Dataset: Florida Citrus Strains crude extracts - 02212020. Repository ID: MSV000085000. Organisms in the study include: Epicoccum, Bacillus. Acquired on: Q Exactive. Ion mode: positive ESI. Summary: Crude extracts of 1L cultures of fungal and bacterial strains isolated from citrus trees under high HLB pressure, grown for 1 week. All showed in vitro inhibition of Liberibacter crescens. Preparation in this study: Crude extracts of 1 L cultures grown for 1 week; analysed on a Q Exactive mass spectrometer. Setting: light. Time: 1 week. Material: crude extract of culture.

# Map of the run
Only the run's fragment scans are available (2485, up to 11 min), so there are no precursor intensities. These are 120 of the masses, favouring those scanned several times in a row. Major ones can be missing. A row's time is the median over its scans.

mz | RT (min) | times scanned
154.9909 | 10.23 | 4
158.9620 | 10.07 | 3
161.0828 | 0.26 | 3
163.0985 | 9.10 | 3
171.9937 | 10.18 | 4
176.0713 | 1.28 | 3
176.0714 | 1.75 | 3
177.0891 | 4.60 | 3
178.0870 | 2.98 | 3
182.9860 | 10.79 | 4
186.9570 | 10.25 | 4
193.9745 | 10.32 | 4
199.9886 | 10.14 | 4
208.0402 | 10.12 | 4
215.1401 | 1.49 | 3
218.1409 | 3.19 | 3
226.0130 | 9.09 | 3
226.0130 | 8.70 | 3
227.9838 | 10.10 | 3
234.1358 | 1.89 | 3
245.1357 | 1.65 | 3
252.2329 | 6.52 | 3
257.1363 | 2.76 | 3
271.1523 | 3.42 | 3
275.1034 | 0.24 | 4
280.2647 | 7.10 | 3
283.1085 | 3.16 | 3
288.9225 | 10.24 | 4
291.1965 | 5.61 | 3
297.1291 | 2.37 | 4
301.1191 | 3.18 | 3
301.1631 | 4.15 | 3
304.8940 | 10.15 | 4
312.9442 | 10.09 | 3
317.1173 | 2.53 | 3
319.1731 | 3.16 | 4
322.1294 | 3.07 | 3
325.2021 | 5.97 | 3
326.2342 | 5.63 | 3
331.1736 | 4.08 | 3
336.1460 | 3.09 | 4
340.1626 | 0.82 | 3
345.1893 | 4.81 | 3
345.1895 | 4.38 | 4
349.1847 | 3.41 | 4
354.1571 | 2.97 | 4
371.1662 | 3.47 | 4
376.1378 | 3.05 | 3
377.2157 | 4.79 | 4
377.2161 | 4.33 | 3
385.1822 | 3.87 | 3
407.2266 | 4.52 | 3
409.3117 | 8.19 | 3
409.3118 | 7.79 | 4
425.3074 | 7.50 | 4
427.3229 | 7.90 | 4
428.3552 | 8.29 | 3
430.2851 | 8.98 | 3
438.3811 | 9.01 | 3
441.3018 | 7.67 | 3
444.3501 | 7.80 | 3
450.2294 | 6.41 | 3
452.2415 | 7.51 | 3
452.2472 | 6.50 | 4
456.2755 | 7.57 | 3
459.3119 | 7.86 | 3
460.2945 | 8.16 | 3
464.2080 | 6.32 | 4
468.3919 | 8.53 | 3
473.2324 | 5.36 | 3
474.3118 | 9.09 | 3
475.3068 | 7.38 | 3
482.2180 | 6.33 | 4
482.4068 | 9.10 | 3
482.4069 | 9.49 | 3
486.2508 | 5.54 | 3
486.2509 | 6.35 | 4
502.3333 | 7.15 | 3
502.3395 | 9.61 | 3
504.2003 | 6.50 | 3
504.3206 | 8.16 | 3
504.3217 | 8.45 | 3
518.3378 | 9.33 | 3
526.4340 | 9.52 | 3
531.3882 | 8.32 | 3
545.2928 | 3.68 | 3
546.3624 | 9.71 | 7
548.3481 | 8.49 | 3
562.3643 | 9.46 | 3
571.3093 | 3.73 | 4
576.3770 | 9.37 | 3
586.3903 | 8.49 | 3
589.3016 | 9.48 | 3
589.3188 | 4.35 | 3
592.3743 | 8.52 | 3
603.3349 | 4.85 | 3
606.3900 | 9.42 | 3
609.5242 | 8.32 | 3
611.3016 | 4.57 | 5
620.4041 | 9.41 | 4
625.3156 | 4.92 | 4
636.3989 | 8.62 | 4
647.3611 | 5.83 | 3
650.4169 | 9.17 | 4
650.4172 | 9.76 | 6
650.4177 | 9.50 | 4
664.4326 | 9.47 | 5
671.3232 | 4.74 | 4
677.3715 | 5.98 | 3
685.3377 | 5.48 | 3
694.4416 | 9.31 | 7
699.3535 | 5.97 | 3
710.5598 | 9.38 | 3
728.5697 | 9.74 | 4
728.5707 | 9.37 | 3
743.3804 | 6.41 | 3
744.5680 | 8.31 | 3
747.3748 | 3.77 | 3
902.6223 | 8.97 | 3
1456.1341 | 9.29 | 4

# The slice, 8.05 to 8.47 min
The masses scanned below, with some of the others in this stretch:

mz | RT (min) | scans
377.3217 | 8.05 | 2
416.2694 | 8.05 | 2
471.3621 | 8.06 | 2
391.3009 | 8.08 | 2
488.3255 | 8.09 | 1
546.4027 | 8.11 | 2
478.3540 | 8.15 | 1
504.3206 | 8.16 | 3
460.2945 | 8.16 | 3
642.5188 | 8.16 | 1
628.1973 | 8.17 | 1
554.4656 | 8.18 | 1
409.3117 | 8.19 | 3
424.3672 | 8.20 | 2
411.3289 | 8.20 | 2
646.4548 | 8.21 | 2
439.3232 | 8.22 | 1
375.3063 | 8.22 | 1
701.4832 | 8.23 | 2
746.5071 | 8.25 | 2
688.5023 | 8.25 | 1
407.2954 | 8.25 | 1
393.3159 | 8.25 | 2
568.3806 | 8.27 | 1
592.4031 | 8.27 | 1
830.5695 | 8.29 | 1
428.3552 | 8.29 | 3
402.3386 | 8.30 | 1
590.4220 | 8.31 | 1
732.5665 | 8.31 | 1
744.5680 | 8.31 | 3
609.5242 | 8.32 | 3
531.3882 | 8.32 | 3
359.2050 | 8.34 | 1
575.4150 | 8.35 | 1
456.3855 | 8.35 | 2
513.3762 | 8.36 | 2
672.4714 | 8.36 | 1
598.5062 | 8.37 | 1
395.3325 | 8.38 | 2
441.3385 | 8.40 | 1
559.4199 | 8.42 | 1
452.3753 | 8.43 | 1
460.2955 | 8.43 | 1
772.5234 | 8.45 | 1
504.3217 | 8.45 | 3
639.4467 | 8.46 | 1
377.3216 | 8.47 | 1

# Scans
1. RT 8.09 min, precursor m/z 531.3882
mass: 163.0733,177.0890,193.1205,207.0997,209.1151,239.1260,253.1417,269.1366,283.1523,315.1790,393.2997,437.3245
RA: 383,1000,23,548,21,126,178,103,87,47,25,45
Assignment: Tentative formulas, best first: C27H56NaO8+ 0.24.

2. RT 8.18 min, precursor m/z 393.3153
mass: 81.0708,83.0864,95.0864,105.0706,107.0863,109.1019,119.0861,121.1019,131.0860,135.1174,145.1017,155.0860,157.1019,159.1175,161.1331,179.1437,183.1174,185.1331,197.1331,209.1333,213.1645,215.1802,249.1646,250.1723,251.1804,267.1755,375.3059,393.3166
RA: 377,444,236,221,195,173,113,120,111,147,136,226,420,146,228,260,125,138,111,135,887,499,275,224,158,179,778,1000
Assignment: Fragments: 375.3059 C28H39+, 215.1802 C16H23+, 213.1645 C16H21+, 157.1019 C12H13+, 83.0864 C6H11+, 81.0708 C6H9+. Tentative composition C28H41O+. Estimated probability 0.70.

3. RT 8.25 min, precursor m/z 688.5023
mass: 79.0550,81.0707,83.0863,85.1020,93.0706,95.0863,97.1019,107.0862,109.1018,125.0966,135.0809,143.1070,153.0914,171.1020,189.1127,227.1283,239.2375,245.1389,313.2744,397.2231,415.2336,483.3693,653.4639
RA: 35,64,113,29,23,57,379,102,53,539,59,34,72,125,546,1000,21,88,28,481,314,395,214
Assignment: Assigned product ions: 227.1283 C12H19O4+, 189.1127 C9H17O4+, 125.0966 C8H13O+. Tentative composition C37H70NO10+.

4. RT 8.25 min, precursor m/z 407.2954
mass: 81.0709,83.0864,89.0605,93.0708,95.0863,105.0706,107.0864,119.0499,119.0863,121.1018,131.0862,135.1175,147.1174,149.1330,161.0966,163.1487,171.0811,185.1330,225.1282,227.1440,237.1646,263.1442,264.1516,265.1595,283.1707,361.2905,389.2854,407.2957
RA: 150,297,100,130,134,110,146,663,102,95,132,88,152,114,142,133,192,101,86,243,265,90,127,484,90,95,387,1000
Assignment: Precursor loses H2O to 389.2854, CH2O2 to 361.2905. Assigned product ions: 389.2854 C28H37O+, 265.1595 C19H21O+, 119.0499 C8H7O+. Tentative composition C28H39O2+. Estimated probability 0.63.

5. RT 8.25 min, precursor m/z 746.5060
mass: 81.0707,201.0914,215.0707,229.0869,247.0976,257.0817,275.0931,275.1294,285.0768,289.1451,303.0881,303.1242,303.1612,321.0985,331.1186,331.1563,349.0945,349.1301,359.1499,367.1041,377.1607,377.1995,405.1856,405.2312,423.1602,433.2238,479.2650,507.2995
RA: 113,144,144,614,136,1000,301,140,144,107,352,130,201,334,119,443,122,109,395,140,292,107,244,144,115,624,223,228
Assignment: Low-mass fragments fit 81.0707 C6H9+.

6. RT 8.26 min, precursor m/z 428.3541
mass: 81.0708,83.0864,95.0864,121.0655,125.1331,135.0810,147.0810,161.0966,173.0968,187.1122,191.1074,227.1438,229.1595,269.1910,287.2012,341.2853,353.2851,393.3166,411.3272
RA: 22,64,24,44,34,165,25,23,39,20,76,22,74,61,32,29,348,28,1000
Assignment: Fragments: 411.3272 C28H43O2+, 353.2851 C25H37O+, 135.0810 C9H11O+. Ion formula C28H46NO2+; adduct and structure open. Estimated probability 1.00.

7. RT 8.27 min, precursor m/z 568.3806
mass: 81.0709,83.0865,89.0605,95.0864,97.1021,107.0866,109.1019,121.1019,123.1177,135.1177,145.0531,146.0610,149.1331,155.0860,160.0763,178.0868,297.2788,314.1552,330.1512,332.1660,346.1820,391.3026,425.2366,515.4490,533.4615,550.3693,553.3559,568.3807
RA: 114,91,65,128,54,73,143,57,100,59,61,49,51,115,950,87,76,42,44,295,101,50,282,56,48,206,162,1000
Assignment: Precursor loses H2O to 550.3693. Tentative formulas, best first: C38H50NO3+ 0.86. If C38H50NO3+: fragments: 332.1660 C22H22NO2+, 160.0763 C10H10NO+.

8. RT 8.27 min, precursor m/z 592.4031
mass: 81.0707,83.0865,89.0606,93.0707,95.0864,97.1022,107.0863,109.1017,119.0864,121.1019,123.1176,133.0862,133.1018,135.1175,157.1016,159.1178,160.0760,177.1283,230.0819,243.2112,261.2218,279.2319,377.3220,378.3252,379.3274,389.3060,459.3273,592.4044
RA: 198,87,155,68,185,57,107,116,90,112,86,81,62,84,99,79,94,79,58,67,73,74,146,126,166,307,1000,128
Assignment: Tentative formulas, best first: C37H54NO5+ 0.85. If C37H54NO5+: fragment formulas: 459.3273 C32H43O2+, 389.3060 C25H41O3+, 81.0707 C6H9+.

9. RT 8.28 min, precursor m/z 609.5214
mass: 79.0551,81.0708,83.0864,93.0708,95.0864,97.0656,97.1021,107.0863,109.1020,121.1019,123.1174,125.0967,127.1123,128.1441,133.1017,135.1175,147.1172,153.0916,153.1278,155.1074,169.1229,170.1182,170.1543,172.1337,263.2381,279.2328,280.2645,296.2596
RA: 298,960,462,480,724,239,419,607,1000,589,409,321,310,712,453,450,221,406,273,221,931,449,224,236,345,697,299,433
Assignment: Low-mass fragments fit 128.1441 C8H18N+, 109.1020 C8H13+, 107.0863 C8H11+, 95.0864 C7H11+, 81.0708 C6H9+. Tentative formulas, best first: C36H69N2O5+ 0.40.

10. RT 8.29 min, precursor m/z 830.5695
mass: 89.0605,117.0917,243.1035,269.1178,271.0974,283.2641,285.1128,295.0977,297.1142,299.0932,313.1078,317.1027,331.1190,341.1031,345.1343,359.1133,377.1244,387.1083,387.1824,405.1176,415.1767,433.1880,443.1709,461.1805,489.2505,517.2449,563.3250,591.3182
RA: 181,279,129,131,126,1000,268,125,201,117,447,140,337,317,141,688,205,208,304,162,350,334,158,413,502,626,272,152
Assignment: Low-mass fragments fit 117.0917 C6H13O2+, 89.0605 C4H9O2+.

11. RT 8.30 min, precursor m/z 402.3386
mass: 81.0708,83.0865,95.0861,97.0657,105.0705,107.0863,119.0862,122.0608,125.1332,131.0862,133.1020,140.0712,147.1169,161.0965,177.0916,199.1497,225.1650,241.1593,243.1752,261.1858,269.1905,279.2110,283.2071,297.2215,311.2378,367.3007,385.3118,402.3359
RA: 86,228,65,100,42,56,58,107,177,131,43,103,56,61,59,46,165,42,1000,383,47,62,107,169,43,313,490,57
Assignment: Assigned product ions: 385.3118 C26H41O2+, 367.3007 C26H39O+, 261.1858 C17H25O2+, 243.1752 C17H23O+. Ion formula C26H44NO2+; adduct and structure open. Estimated probability 0.91.
Structure candidates for C26H40O2 [M+NH4]+, most likely first: CCCC1CCC(OC(=O)c2ccc(C3CCC(CCC)C(C)C3)cc2)CC1, p=0.18; (4-propylcyclohexyl) 4-(4-butylcyclohexyl)benzoate, CCCCC1CCC(c2ccc(C(=O)OC3CCC(CCC)CC3)cc2)CC1, p=0.06; CCCC1CCC(OC(=O)c2ccc(C3CCC(CCC)CC3C)cc2)CC1, p=0.03; not listed, p=0.73

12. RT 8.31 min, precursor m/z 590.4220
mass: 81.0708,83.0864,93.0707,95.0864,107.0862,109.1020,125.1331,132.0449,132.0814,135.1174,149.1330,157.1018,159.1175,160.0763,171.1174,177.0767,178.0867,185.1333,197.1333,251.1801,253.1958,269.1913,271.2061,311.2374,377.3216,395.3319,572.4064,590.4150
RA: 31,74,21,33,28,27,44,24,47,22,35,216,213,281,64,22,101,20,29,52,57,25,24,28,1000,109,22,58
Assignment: Peaks explained: 377.3216 C28H41+, 160.0763 C10H10NO+. Tentative composition C38H56NO4+. Estimated probability 0.72.

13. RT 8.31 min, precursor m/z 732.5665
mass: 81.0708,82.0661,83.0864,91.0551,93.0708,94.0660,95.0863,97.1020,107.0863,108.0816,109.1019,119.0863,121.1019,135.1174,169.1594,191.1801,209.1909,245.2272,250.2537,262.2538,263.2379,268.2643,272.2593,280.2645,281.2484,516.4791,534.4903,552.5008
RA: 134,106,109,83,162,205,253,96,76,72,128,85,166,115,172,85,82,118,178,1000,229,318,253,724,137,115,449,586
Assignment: Low-mass fragments fit 121.1019 C9H13+, 95.0863 C7H11+, 94.0660 C6H8N+, 93.0708 C7H9+, 81.0708 C6H9+. Tentative formulas, best first: C40H78NO10+ 0.43.

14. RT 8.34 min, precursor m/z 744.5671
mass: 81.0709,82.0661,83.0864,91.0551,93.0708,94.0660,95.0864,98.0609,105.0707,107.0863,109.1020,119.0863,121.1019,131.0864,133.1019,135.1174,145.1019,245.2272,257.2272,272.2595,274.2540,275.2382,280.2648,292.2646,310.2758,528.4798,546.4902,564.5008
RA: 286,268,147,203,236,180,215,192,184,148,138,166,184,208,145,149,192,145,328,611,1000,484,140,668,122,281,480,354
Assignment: Low-mass fragments fit 131.0864 C10H11+, 95.0864 C7H11+, 93.0708 C7H9+, 82.0661 C5H8N+, 81.0709 C6H9+. Tentative formulas, best first: C41H78NO10+ 0.29.

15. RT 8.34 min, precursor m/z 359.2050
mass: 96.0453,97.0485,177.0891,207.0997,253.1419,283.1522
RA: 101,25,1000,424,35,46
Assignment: Fragment formulas: 177.0891 C7H9N6+, 96.0453 C5H6NO+. Ion formula C14H27N6O5+; adduct and structure open. Estimated probability 0.97. Likely class: Organonitrogen compounds.

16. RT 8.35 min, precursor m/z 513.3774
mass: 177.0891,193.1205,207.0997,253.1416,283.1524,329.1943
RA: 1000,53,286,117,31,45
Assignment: Tentative formulas, best first: C27H54NaO7+ 0.44.

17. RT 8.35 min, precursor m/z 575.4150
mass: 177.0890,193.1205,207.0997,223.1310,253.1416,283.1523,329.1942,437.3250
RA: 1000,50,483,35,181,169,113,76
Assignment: Not annotated.

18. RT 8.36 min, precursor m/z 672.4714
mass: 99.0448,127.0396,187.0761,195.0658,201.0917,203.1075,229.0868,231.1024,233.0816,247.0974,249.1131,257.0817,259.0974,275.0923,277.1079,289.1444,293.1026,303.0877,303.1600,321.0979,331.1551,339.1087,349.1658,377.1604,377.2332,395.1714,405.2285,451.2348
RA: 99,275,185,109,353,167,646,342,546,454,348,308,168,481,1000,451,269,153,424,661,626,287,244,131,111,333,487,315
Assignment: Low-mass fragments fit 127.0396 C6H7O3+, 99.0448 C5H7O2+.

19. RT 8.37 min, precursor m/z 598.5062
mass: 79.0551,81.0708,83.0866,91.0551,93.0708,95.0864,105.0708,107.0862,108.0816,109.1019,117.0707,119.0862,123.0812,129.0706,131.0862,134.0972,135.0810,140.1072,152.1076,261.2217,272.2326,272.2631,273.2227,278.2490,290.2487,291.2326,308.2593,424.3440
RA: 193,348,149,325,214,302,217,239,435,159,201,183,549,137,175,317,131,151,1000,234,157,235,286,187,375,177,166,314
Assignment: Fragment formulas: 290.2487 C19H32NO+, 152.1076 C9H14NO+, 123.0812 C8H11O+, 81.0708 C6H9+. Tentative composition C35H68NO6+. Estimated probability 0.58.

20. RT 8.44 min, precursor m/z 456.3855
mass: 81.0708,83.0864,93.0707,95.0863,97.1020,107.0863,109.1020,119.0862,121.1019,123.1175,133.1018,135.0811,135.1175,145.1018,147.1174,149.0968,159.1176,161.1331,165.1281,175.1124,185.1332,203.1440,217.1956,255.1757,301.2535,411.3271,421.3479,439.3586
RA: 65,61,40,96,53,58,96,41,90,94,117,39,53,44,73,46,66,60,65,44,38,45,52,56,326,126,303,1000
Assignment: Fragments: 439.3586 C30H47O2+, 301.2535 C21H33O+. Ion formula C30H50NO2+; adduct and structure open. Estimated probability 0.98.

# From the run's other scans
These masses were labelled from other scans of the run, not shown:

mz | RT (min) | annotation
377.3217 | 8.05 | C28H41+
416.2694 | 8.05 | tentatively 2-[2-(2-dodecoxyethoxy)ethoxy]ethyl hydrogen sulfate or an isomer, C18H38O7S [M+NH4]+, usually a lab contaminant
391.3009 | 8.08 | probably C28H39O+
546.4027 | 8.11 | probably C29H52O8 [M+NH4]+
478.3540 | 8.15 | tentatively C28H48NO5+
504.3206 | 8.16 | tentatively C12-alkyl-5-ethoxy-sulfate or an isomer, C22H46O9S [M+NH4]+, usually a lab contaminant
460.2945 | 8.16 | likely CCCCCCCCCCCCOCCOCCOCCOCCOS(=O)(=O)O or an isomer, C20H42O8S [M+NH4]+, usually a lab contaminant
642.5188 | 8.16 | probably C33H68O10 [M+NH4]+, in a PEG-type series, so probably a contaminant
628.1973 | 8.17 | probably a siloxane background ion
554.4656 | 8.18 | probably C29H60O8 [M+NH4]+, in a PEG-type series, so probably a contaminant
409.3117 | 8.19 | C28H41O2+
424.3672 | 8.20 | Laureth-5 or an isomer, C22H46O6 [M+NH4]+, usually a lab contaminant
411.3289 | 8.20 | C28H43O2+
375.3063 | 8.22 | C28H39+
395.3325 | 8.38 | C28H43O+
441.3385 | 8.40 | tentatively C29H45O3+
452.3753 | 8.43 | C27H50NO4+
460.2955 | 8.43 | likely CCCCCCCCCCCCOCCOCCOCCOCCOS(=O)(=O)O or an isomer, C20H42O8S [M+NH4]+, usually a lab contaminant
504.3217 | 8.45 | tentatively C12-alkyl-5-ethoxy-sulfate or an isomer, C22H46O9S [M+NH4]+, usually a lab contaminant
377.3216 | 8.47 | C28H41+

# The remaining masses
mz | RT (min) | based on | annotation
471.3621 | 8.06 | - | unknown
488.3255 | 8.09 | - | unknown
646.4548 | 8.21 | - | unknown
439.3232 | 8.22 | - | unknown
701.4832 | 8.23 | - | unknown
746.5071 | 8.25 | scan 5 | unknown
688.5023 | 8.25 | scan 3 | tentatively C37H70NO10+
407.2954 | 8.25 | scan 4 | tentatively C28H39O2+
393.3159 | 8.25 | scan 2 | tentatively C28H41O+
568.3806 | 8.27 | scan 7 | unknown
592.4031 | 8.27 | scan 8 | unknown
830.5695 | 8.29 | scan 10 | unknown
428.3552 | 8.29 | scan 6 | C28H46NO2+
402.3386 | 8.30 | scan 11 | C26H44NO2+
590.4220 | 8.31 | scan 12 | tentatively C38H56NO4+
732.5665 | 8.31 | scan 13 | unknown
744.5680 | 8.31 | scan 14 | unknown
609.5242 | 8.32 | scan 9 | unknown
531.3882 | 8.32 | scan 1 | unknown
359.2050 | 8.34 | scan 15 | C14H27N6O5+
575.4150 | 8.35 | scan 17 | unknown
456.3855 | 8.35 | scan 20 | C30H50NO2+
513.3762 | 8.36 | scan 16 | unknown
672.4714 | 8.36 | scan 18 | unknown
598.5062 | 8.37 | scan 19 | tentatively C35H68NO6+
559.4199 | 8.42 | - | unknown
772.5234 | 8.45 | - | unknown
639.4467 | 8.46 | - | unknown